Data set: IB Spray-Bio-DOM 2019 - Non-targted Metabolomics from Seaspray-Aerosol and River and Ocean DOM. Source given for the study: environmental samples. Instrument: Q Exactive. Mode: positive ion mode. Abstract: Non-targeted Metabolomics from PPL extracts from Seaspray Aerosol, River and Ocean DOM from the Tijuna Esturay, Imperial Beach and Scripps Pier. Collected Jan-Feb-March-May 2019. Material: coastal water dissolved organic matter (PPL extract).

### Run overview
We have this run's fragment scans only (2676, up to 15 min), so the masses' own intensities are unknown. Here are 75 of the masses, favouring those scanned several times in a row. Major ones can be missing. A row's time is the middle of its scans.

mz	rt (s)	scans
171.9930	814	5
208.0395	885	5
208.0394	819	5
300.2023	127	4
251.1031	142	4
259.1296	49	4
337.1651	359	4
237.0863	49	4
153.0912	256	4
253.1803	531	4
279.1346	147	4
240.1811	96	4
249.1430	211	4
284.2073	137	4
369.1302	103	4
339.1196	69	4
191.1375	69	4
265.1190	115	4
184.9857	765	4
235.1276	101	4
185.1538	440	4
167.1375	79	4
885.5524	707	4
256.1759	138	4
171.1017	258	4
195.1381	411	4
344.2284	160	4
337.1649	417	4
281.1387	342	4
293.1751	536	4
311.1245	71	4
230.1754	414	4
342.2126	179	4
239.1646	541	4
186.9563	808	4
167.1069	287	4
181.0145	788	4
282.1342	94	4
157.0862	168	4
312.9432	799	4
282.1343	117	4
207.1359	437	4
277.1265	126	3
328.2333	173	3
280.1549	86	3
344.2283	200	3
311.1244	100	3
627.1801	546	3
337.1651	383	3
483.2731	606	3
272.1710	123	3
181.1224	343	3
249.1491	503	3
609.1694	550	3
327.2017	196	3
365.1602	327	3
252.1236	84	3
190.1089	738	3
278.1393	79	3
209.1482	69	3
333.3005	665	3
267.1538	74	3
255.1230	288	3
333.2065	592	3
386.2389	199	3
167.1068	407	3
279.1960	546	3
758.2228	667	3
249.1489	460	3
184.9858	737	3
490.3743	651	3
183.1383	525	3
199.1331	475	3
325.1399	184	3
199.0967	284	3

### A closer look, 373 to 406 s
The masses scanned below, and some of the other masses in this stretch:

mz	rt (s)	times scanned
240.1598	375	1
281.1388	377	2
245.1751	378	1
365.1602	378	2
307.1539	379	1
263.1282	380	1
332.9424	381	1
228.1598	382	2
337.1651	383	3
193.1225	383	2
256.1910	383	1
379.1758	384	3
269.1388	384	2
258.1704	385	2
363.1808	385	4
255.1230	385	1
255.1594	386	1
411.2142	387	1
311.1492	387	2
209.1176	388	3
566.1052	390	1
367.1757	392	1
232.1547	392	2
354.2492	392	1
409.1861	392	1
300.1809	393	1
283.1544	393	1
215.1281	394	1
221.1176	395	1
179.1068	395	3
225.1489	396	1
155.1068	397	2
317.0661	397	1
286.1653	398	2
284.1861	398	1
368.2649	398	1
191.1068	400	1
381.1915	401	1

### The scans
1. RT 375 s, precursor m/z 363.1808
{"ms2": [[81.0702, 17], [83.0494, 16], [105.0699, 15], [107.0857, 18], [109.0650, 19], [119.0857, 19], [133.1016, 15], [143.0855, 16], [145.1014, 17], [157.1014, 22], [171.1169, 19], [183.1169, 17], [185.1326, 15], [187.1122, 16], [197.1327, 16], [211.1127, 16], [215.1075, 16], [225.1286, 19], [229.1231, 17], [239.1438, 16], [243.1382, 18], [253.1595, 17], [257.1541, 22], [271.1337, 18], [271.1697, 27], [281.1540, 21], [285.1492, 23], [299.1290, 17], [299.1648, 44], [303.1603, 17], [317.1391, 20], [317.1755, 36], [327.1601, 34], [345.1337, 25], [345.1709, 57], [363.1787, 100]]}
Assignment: C20H27O6+; most likely C20H26O6 as [M+H]+. No structure assigned. (p = 0.92).
Annotated peaks: 363.1787: C20H27O6+ (precursor); 345.1709: C20H25O5+ (H2O lost); 327.1601: C20H23O4+ (2 H2O lost); 317.1755: C19H25O4+ (CH2O2 lost); 317.1391: C18H21O5+ (C2H6O lost); 303.1603: C18H23O4+ (C2H4O2 lost); 299.1648: C19H23O3+ (CH2O2 + H2O lost); 299.1290: C18H19O4+; 285.1492: C18H21O3+ (C2H6O3 lost); 281.1540: C19H21O2+; 271.1697: C18H23O2+ (C2H4O4 lost); 271.1337: C17H19O3+ (C3H8O3 lost); 257.1541: C17H21O2+ (C3H6O4 lost); 253.1595: C18H21O+ (C2H6O5 lost); 243.1382: C16H19O2+ (C4H8O4 lost); 239.1438: C17H19O+ (C3H8O5 lost); 229.1231: C15H17O2+ (C5H10O4 lost); 225.1286: C16H17O+ (C4H10O5 lost); 215.1075: C14H15O2+ (C6H12O4 lost); 211.1127: C15H15O+ (C5H12O5 lost); 197.1327: C15H17+ (C5H10O6 lost); 187.1122: C13H15O+ (C7H12O5 lost); 185.1326: C14H17+ (C6H10O6 lost); 183.1169: C14H15+ (C6H12O6 lost); 171.1169: C13H15+ (C7H12O6 lost); 157.1014: C12H13+; 145.1014: C11H13+; 143.0855: C11H11+; 133.1016: C10H13+; 119.0857: C9H11+; 109.0650: C7H9O+; 107.0857: C8H11+; 105.0699: C8H9+; 83.0494: C5H7O+; 81.0702: C6H9+

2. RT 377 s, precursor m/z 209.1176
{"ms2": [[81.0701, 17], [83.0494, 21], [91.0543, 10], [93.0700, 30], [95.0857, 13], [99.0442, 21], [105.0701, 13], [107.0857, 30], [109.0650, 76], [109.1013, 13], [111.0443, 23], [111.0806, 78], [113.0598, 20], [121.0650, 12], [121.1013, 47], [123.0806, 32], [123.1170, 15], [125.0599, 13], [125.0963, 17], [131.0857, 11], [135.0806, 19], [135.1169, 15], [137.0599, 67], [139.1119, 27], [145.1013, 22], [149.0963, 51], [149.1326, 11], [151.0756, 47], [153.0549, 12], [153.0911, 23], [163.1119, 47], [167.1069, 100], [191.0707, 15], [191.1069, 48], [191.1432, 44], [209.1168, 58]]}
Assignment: Ion formula C12H17O3+; adduct and structure open. (p = 1.00).
Annotated peaks: 209.1168: C12H17O3+ (precursor); 191.1069: C12H15O2+ (H2O lost); 167.1069: C10H15O2+ (C2H2O lost); 163.1119: C11H15O+ (CH2O2 lost); 153.0911: C9H13O2+ (C3H4O lost); 153.0549: C8H9O3+ (C4H8 lost); 151.0756: C9H11O2+ (C3H6O lost); 149.0963: C10H13O+ (C2H4O2 lost); 145.1013: C11H13+ (CH2O2 + H2O lost); 139.1119: C9H15O+ (C3H2O2 lost); 137.0599: C8H9O2+ (C4H8O lost); 135.1169: C10H15+ (C2H2O3 lost); 135.0806: C9H11O+ (C3H6O2 lost); 131.0857: C10H11+ (C2H6O3 lost); 125.0963: C8H13O+ (C4H4O2 lost); 125.0599: C7H9O2+ (C5H8O lost); 123.1170: C9H15+ (C3H2O3 lost); 121.0650: C8H9O+ (C4H8O2 lost); 113.0598: C6H9O2+ (C6H8O lost); 111.0806: C7H11O+ (C5H6O2 lost); 111.0443: C6H7O2+ (C6H10O lost); 109.1013: C8H13+ (C4H4O3 lost); 109.0650: C7H9O+ (C5H8O2 lost); 107.0857: C8H11+ (C4H6O3 lost); 105.0701: C8H9+ (C4H8O3 lost); 99.0442: C5H7O2+ (C7H10O lost); 95.0857: C7H11+ (C5H6O3 lost); 93.0700: C7H9+ (C5H8O3 lost); 91.0543: C7H7+ (C5H10O3 lost); 83.0494: C5H7O+ (C7H10O2 lost); 81.0701: C6H9+ (C6H8O3 lost)

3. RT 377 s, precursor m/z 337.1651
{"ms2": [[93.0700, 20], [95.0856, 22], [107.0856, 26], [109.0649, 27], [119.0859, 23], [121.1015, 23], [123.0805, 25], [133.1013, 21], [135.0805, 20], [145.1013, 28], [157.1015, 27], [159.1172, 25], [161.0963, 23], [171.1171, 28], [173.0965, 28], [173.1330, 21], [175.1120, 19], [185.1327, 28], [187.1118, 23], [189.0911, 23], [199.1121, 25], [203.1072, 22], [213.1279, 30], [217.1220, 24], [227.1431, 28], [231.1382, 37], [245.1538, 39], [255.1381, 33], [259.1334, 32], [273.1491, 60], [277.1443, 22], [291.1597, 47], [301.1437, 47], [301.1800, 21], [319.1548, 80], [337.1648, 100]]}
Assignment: C18H25O6+; most likely C18H24O6 as [M+H]+. No structure assigned. (p = 0.93).
Annotated peaks: 337.1648: C18H25O6+ (precursor); 319.1548: C18H23O5+ (H2O lost); 301.1437: C18H21O4+ (2 H2O lost); 291.1597: C17H23O4+ (CH2O2 lost); 277.1443: C16H21O4+ (C2H4O2 lost); 273.1491: C17H21O3+ (CH2O2 + H2O lost); 259.1334: C16H19O3+ (C2H6O3 lost); 255.1381: C17H19O2+; 245.1538: C16H21O2+ (C2H4O4 lost); 231.1382: C15H19O2+ (C3H6O4 lost); 227.1431: C16H19O+ (C2H6O5 lost); 217.1220: C14H17O2+ (C4H8O4 lost); 213.1279: C15H17O+ (C3H8O5 lost); 203.1072: C13H15O2+ (C5H10O4 lost); 199.1121: C14H15O+ (C4H10O5 lost); 189.0911: C12H13O2+ (C6H12O4 lost); 187.1118: C13H15O+ (C5H10O5 lost); 185.1327: C14H17+ (C4H8O6 lost); 175.1120: C12H15O+ (C6H10O5 lost); 173.1330: C13H17+ (C5H8O6 lost); 173.0965: C12H13O+ (C6H12O5 lost); 171.1171: C13H15+ (C5H10O6 lost); 161.0963: C11H13O+ (C7H12O5 lost); 159.1172: C12H15+ (C6H10O6 lost); 157.1015: C12H13+ (C6H12O6 lost); 145.1013: C11H13+ (C7H12O6 lost); 135.0805: C9H11O+; 133.1013: C10H13+; 119.0859: C9H11+; 109.0649: C7H9O+; 107.0856: C8H11+; 95.0856: C7H11+; 93.0700: C7H9+

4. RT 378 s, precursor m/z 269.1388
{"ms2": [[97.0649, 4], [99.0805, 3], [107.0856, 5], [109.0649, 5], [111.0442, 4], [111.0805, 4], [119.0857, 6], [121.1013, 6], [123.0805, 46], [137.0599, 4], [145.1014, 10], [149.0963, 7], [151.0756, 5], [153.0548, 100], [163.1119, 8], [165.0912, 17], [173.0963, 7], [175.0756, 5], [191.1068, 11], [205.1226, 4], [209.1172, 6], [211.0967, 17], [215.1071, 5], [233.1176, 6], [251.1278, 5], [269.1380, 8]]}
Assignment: Ion formula C14H21O5+; adduct and structure open. (p = 0.99).
Annotated peaks: 269.1380: C14H21O5+ (precursor); 251.1278: C14H19O4+ (H2O lost); 233.1176: C14H17O3+ (2 H2O lost); 215.1071: C14H15O2+ (3 H2O lost); 211.0967: C11H15O4+ (C3H6O lost); 209.1172: C12H17O3+ (C2H4O2 lost); 205.1226: C13H17O2+ (CH2O2 + H2O lost); 191.1068: C12H15O2+ (C2H6O3 lost); 175.0756: C11H11O2+; 173.0963: C12H13O+; 165.0912: C10H13O2+ (C4H8O3 lost); 163.1119: C11H15O+ (C3H6O4 lost); 153.0548: C8H9O3+ (C6H12O2 lost); 151.0756: C9H11O2+ (C5H10O3 lost); 149.0963: C10H13O+ (C4H8O4 lost); 145.1014: C11H13+ (C3H8O5 lost); 137.0599: C8H9O2+ (C6H12O3 lost); 119.0857: C9H11+ (C5H10O5 lost); 111.0805: C7H11O+ (C7H10O4 lost); 111.0442: C6H7O2+ (C8H14O3 lost); 109.0649: C7H9O+ (C7H12O4 lost); 107.0856: C8H11+ (C6H10O5 lost)

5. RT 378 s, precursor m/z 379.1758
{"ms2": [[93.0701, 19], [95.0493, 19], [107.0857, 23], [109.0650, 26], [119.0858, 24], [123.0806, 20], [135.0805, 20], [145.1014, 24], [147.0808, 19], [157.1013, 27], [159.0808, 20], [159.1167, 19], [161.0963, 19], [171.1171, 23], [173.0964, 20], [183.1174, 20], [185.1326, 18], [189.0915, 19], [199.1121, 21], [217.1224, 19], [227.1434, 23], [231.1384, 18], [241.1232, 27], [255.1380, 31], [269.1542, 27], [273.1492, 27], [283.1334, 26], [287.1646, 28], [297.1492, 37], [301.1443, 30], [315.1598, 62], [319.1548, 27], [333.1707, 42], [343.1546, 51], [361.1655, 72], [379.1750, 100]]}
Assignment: C20H27O7+; most likely C20H26O7 as [M+H]+. No structure assigned. (p = 0.92).
Annotated peaks: 379.1750: C20H27O7+ (precursor); 361.1655: C20H25O6+ (H2O lost); 343.1546: C20H23O5+ (2 H2O lost); 333.1707: C19H25O5+ (CH2O2 lost); 319.1548: C18H23O5+ (C2H4O2 lost); 315.1598: C19H23O4+ (CH2O2 + H2O lost); 301.1443: C18H21O4+ (C2H6O3 lost); 297.1492: C19H21O3+; 287.1646: C18H23O3+ (C2H4O4 lost); 283.1334: C18H19O3+; 273.1492: C17H21O3+ (C3H6O4 lost); 269.1542: C18H21O2+ (C2H6O5 lost); 255.1380: C17H19O2+ (C3H8O5 lost); 241.1232: C16H17O2+ (C4H10O5 lost); 231.1384: C15H19O2+ (C5H8O5 lost); 227.1434: C16H19O+ (C4H8O6 lost); 217.1224: C14H17O2+ (C6H10O5 lost); 199.1121: C14H15O+ (C6H12O6 lost); 189.0915: C12H13O2+ (C8H14O5 lost); 185.1326: C14H17+ (C6H10O7 lost); 183.1174: C14H15+ (C6H12O7 lost); 173.0964: C12H13O+; 171.1171: C13H15+; 161.0963: C11H13O+; 159.1167: C12H15+; 159.0808: C11H11O+; 157.1013: C12H13+; 147.0808: C10H11O+; 145.1014: C11H13+; 135.0805: C9H11O+; 119.0858: C9H11+; 109.0650: C7H9O+; 107.0857: C8H11+; 95.0493: C6H7O+; 93.0701: C7H9+

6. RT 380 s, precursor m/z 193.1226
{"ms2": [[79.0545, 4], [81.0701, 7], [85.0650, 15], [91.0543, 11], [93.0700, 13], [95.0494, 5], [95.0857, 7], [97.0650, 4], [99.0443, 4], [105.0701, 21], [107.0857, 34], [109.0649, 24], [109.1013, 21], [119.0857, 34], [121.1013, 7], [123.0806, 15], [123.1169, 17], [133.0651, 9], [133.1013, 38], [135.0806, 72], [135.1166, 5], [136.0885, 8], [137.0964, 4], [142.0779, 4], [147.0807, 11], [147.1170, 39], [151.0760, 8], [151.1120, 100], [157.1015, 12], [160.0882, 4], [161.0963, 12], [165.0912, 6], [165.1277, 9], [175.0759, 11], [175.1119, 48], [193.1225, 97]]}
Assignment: Ion formula C12H17O2+; adduct and structure open. (p = 1.00).
Annotated peaks: 193.1225: C12H17O2+ (precursor); 175.1119: C12H15O+ (H2O lost); 165.1277: C11H17O+ (CO lost); 165.0912: C10H13O2+ (C2H4 lost); 161.0963: C11H13O+ (CH4O lost); 157.1015: C12H13+ (2 H2O lost); 151.1120: C10H15O+ (C2H2O lost); 151.0760: C9H11O2+ (C3H6 lost); 147.1170: C11H15+ (CH2O2 lost); 147.0807: C10H11O+ (C2H6O lost); 137.0964: C9H13O+ (C3H4O lost); 135.1166: C10H15+ (C2H2O2 lost); 135.0806: C9H11O+ (C3H6O lost); 133.1013: C10H13+ (C2H4O2 lost); 133.0651: C9H9O+ (C3H8O lost); 123.1169: C9H15+ (C3H2O2 lost); 119.0857: C9H11+ (C3H6O2 lost); 109.1013: C8H13+ (C4H4O2 lost); 109.0649: C7H9O+ (C5H8O lost); 107.0857: C8H11+ (C4H6O2 lost); 105.0701: C8H9+ (C4H8O2 lost); 95.0857: C7H11+ (C5H6O2 lost); 95.0494: C6H7O+ (C6H10O lost); 93.0700: C7H9+ (C5H8O2 lost); 91.0543: C7H7+ (C5H10O2 lost); 85.0650: C5H9O+ (C7H8O lost); 81.0701: C6H9+ (C6H8O2 lost); 79.0545: C6H7+ (C6H10O2 lost)

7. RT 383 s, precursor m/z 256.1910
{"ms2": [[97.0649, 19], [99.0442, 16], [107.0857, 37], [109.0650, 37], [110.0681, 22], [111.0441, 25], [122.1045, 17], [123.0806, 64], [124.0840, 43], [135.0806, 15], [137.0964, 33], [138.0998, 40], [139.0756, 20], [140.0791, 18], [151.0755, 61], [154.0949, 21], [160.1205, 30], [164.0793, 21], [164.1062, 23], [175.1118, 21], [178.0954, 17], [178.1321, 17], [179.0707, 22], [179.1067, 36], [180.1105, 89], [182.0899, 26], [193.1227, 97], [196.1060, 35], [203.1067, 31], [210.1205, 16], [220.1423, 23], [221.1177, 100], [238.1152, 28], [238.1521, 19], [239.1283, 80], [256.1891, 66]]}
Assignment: Small ions: 139.0756 C8H11O2+, 137.0964 C9H13O+, 111.0441 C6H7O2+, 109.0650 C7H9O+, 107.0857 C8H11+, 99.0442 C5H7O2+, 97.0649 C6H9O+. No formula scored well. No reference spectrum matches.

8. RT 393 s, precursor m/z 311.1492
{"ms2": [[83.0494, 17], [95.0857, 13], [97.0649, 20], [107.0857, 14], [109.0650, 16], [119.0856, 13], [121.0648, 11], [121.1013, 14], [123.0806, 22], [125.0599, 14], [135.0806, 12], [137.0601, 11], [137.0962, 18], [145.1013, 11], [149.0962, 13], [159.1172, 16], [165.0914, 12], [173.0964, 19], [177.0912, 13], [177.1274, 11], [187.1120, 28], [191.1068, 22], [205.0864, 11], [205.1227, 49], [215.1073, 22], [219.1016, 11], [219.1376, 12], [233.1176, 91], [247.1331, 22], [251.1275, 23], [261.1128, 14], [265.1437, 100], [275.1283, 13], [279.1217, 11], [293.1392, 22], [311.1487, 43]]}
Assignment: C16H23O6+; most likely C16H22O6 as [M+H]+. No structure assigned. (p = 0.97).
Annotated peaks: 311.1487: C16H23O6+ (precursor); 293.1392: C16H21O5+ (H2O lost); 275.1283: C16H19O4+ (2 H2O lost); 265.1437: C15H21O4+ (CH2O2 lost); 261.1128: C15H17O4+; 251.1275: C14H19O4+ (C2H4O2 lost); 247.1331: C15H19O3+ (CH2O2 + H2O lost); 233.1176: C14H17O3+ (C2H6O3 lost); 219.1376: C14H19O2+ (C2H4O4 lost); 219.1016: C13H15O3+ (C3H8O3 lost); 215.1073: C14H15O2+; 205.1227: C13H17O2+ (C3H6O4 lost); 205.0864: C12H13O3+ (C4H10O3 lost); 191.1068: C12H15O2+ (C4H8O4 lost); 187.1120: C13H15O+ (C3H8O5 lost); 177.1274: C12H17O+ (C4H6O5 lost); 177.0912: C11H13O2+ (C5H10O4 lost); 173.0964: C12H13O+ (C4H10O5 lost); 165.0914: C10H13O2+ (C6H10O4 lost); 159.1172: C12H15+ (C4H8O6 lost); 149.0962: C10H13O+ (C6H10O5 lost); 145.1013: C11H13+ (C5H10O6 lost); 137.0962: C9H13O+ (C7H10O5 lost); 137.0601: C8H9O2+ (C8H14O4 lost); 135.0806: C9H11O+ (C7H12O5 lost); 125.0599: C7H9O2+ (C9H14O4 lost); 121.0648: C8H9O+ (C8H14O5 lost); 119.0856: C9H11+ (C7H12O6 lost); 109.0650: C7H9O+; 107.0857: C8H11+; 97.0649: C6H9O+; 95.0857: C7H11+; 83.0494: C5H7O+

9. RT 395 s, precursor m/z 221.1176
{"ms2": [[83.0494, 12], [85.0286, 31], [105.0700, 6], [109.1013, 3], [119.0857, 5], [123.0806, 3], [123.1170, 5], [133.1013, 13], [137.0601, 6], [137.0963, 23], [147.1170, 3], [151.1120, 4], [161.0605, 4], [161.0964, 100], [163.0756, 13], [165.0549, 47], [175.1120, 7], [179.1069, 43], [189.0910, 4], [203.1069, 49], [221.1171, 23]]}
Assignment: Ion formula C13H17O3+; adduct and structure open. (p = 1.00).
Annotated peaks: 221.1171: C13H17O3+ (precursor); 203.1069: C13H15O2+ (H2O lost); 179.1069: C11H15O2+ (C2H2O lost); 175.1120: C12H15O+ (CH2O2 lost); 165.0549: C9H9O3+ (C4H8 lost); 163.0756: C10H11O2+ (C3H6O lost); 161.0964: C11H13O+ (C2H4O2 lost); 161.0605: C10H9O2+ (C3H8O lost); 151.1120: C10H15O+ (C3H2O2 lost); 137.0963: C9H13O+ (C4H4O2 lost); 137.0601: C8H9O2+ (C5H8O lost); 133.1013: C10H13+ (C3H4O3 lost); 123.1170: C9H15+ (C4H2O3 lost); 119.0857: C9H11+ (C4H6O3 lost); 105.0700: C8H9+ (C5H8O3 lost); 85.0286: C4H5O2+ (C9H12O lost); 83.0494: C5H7O+ (C8H10O2 lost)

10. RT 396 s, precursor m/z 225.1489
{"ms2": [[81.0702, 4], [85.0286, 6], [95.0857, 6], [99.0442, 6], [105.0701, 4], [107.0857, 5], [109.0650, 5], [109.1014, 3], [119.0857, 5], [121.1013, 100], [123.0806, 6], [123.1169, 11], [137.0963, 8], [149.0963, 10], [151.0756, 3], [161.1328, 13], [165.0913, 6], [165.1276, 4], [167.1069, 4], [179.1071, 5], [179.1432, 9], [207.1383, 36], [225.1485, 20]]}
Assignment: C13H21O3+; most likely C13H20O3 as [M+H]+. No structure assigned. (p = 0.93).
Annotated peaks: 225.1485: C13H21O3+ (precursor); 207.1383: C13H19O2+ (H2O lost); 179.1432: C12H19O+ (CH2O2 lost); 179.1071: C11H15O2+ (C2H6O lost); 167.1069: C10H15O2+ (C3H6O lost); 165.0913: C10H13O2+ (C3H8O lost); 161.1328: C12H17+ (CH2O2 + H2O lost); 149.0963: C10H13O+ (C3H8O2 lost); 137.0963: C9H13O+ (C4H8O2 lost); 123.1169: C9H15+ (C4H6O3 lost); 119.0857: C9H11+ (C4H10O3 lost); 109.0650: C7H9O+ (C6H12O2 lost); 107.0857: C8H11+ (C5H10O3 lost); 105.0701: C8H9+ (C5H12O3 lost); 99.0442: C5H7O2+ (C8H14O lost); 95.0857: C7H11+ (C6H10O3 lost); 85.0286: C4H5O2+ (C9H16O lost); 81.0702: C6H9+ (C7H12O3 lost)

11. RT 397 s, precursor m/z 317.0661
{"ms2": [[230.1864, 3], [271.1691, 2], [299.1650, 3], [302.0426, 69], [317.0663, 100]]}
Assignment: Ion formula C16H13O7+; adduct and structure open. (p = 1.00). Likely class: Flavonoids.
Annotated peaks: 317.0663: C16H13O7+ (precursor); 302.0426: C15H10O7+•

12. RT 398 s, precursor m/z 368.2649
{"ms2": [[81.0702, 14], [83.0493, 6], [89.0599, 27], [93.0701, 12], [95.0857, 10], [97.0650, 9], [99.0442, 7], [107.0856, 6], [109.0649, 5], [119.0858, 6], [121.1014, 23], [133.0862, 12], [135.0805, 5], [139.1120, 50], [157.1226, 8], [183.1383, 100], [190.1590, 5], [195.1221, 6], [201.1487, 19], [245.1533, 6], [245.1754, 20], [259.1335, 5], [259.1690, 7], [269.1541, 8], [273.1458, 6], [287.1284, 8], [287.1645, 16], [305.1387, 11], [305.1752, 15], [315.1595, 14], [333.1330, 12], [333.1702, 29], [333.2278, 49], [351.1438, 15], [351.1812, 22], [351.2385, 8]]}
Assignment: C17H38NO7+; most likely C17H34O7 as [M+NH4]+. No structure assigned. (p = 0.94).
Annotated peaks: 351.2385: C17H35O7+ (NH3 lost); 333.2278: C17H33O6+ (H2O + NH3 lost); 201.1487: C11H21O3+; 195.1221: C8H19O5+ (C9H19NO2 lost); 190.1590: C13H20N+; 183.1383: C11H19O2+; 157.1226: C9H17O2+; 139.1120: C9H15O+; 135.0805: C9H11O+; 133.0862: C6H13O3+; 119.0858: C9H11+; 109.0649: C7H9O+; 107.0856: C8H11+; 99.0442: C5H7O2+; 97.0650: C6H9O+; 95.0857: C7H11+; 93.0701: C7H9+; 89.0599: C4H9O2+; 83.0493: C5H7O+; 81.0702: C6H9+

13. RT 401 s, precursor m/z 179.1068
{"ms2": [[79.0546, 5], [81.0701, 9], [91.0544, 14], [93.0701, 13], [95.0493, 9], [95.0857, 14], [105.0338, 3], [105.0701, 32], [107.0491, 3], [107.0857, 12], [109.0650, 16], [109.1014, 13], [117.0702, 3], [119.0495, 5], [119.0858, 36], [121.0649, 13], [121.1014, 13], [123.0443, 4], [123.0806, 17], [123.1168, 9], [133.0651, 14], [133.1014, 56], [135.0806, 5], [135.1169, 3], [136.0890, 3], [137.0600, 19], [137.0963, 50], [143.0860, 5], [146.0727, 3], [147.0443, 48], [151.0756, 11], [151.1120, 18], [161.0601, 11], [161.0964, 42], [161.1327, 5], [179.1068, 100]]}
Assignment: C11H15O2+; most likely C11H14O2 as [M+H]+. No structure assigned. (p = 0.79). Likely class: Organooxygen compounds.
Possible structures for C11H14O2 [M+H]+ (probability): 3-acetyl-2,4,4-trimethylcyclohexa-2,5-dien-1-one, CC(=O)C1=C(C)C(=O)C=CC1(C)C: 0.16; 2,6-dimethyl-6-(2-oxopropyl)cyclohexa-2,4-dien-1-one, CC(=O)CC1(C)C=CC=C(C)C1=O: 0.10; 5-acetyl-4,6,6-trimethylcyclohexa-2,4-dien-1-one, CC(=O)C1=C(C)C=CC(=O)C1(C)C: 0.07; something else: 0.67
Annotated peaks: 179.1068: C11H15O2+ (precursor); 161.0964: C11H13O+ (H2O lost); 151.1120: C10H15O+ (CO lost); 151.0756: C9H11O2+ (C2H4 lost); 143.0860: C11H11+ (2 H2O lost); 137.0963: C9H13O+ (C2H2O lost); 137.0600: C8H9O2+ (C3H6 lost); 135.1169: C10H15+ (CO2 lost); 135.0806: C9H11O+ (C2H4O lost); 133.1014: C10H13+ (CH2O2 lost); 133.0651: C9H9O+ (C2H6O lost); 123.1168: C9H15+ (C2O2 lost); 123.0443: C7H7O2+ (C4H8 lost); 121.0649: C8H9O+ (C3H6O lost); 119.0858: C9H11+ (C2H4O2 lost); 119.0495: C8H7O+ (C3H8O lost); 117.0702: C9H9+ (C2H6O2 lost); 109.1014: C8H13+ (C3H2O2 lost); 109.0650: C7H9O+ (C4H6O lost); 107.0857: C8H11+ (C3H4O2 lost); 107.0491: C7H7O+ (C4H8O lost); 105.0701: C8H9+ (C3H6O2 lost); 105.0338: C7H5O+ (C4H10O lost); 95.0857: C7H11+ (C4H4O2 lost); 95.0493: C6H7O+ (C5H8O lost); 93.0701: C7H9+ (C4H6O2 lost); 91.0544: C7H7+ (C4H8O2 lost); 81.0701: C6H9+ (C5H6O2 lost); 79.0546: C6H7+ (C5H8O2 lost)

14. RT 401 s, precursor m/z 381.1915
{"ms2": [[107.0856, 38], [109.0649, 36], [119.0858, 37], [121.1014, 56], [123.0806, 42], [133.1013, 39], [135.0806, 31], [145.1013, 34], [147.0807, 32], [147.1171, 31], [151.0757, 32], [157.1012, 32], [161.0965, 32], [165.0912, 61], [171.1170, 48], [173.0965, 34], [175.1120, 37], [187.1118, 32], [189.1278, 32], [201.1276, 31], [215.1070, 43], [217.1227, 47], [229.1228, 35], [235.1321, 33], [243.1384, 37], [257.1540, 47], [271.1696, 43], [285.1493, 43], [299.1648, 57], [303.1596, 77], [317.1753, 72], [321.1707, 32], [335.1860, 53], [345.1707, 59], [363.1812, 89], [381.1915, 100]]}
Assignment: C20H29O7+; most likely C20H28O7 as [M+H]+. No structure assigned. (p = 0.95).
Annotated peaks: 381.1915: C20H29O7+ (precursor); 363.1812: C20H27O6+ (H2O lost); 345.1707: C20H25O5+ (2 H2O lost); 335.1860: C19H27O5+ (CH2O2 lost); 321.1707: C18H25O5+ (C2H4O2 lost); 317.1753: C19H25O4+ (CH2O2 + H2O lost); 303.1596: C18H23O4+ (C2H6O3 lost); 299.1648: C19H23O3+; 285.1493: C18H21O3+; 271.1696: C18H23O2+ (C2H6O5 lost); 257.1540: C17H21O2+ (C3H8O5 lost); 243.1384: C16H19O2+ (C4H10O5 lost); 229.1228: C15H17O2+ (C5H12O5 lost); 217.1227: C14H17O2+ (C6H12O5 lost); 215.1070: C14H15O2+ (C6H14O5 lost); 201.1276: C14H17O+ (C6H12O6 lost); 189.1278: C13H17O+ (C7H12O6 lost); 187.1118: C13H15O+ (C7H14O6 lost); 175.1120: C12H15O+; 173.0965: C12H13O+; 171.1170: C13H15+; 165.0912: C10H13O2+; 161.0965: C11H13O+; 157.1012: C12H13+; 151.0757: C9H11O2+; 147.1171: C11H15+; 147.0807: C10H11O+; 145.1013: C11H13+; 135.0806: C9H11O+; 133.1013: C10H13+; 119.0858: C9H11+; 109.0649: C7H9O+; 107.0856: C8H11+

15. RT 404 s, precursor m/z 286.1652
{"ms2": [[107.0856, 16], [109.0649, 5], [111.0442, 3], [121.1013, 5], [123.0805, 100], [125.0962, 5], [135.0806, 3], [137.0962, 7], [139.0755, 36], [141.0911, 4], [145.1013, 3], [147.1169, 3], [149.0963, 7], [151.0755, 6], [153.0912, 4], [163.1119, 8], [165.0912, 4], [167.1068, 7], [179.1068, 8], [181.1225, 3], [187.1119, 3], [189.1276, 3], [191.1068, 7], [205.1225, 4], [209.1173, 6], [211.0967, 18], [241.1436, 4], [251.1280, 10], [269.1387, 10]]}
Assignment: Ion formula C14H24NO5+; adduct and structure open. (p = 0.99).
Annotated peaks: 269.1387: C14H21O5+ (NH3 lost); 251.1280: C14H19O4+ (H2O + NH3 lost); 241.1436: C13H21O4+ (CH3NO lost); 211.0967: C11H15O4+ (C3H9NO lost); 209.1173: C12H17O3+ (C2H7NO2 lost); 191.1068: C12H15O2+; 179.1068: C11H15O2+ (C3H9NO3 lost); 167.1068: C10H15O2+ (C4H9NO3 lost); 163.1119: C11H15O+ (C3H9NO4 lost); 151.0755: C9H11O2+ (C5H13NO3 lost); 149.0963: C10H13O+ (C4H11NO4 lost); 141.0911: C8H13O2+ (C6H11NO3 lost); 139.0755: C8H11O2+ (C6H13NO3 lost); 137.0962: C9H13O+ (C5H11NO4 lost); 125.0962: C8H13O+ (C6H11NO4 lost); 109.0649: C7H9O+ (C7H15NO4 lost); 107.0856: C8H11+ (C6H13NO5 lost)

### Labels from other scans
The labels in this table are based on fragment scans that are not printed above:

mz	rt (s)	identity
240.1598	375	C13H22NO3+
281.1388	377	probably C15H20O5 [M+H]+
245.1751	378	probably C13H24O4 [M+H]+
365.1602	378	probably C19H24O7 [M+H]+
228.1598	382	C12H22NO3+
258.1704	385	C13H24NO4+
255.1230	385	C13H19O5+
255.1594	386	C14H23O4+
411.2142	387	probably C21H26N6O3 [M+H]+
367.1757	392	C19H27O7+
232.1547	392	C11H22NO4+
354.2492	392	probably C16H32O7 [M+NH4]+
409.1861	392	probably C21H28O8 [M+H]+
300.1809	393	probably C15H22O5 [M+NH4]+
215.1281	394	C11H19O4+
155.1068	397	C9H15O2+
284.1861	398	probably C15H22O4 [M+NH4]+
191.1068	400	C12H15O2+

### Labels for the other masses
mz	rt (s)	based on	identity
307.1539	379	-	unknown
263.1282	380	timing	probably [M+H-H2O]+ of the molecule that gives 281.1388 (C15H20O5)
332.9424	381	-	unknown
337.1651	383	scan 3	probably C18H24O6 [M+H]+
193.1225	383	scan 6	C12H17O2+
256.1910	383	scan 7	unknown
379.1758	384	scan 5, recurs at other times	probably C20H26O7 [M+H]+ (perhaps background, or a peak's tail)
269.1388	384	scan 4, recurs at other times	C14H21O5+ (perhaps background, or a peak's tail)
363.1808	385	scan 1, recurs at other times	probably C20H26O6 [M+H]+ (perhaps background, or a peak's tail)
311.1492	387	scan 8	probably C16H22O6 [M+H]+
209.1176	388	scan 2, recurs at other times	C12H17O3+ (perhaps background, or a peak's tail)
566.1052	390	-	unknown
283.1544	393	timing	probably [M+H]+ of the molecule that gives 300.1809 (C15H22O5)
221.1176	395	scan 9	C13H17O3+
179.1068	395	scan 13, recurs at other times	probably C11H14O2 [M+H]+ (perhaps background, or a peak's tail)
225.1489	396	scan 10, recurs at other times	probably C13H20O3 [M+H]+ (perhaps background, or a peak's tail)
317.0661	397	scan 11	C16H13O7+
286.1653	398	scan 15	C14H24NO5+
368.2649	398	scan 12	probably C17H34O7 [M+NH4]+
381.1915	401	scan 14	probably C20H28O7 [M+H]+

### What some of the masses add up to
- At 377 s, 2 masses probably come from one molecule, C15H20O5: 281.1388 [M+H]+ and 263.1282 [M+H-H2O]+.
- At 393 s, 2 masses probably come from one molecule, C15H22O5: 300.1809 [M+NH4]+ and 283.1544 [M+H]+.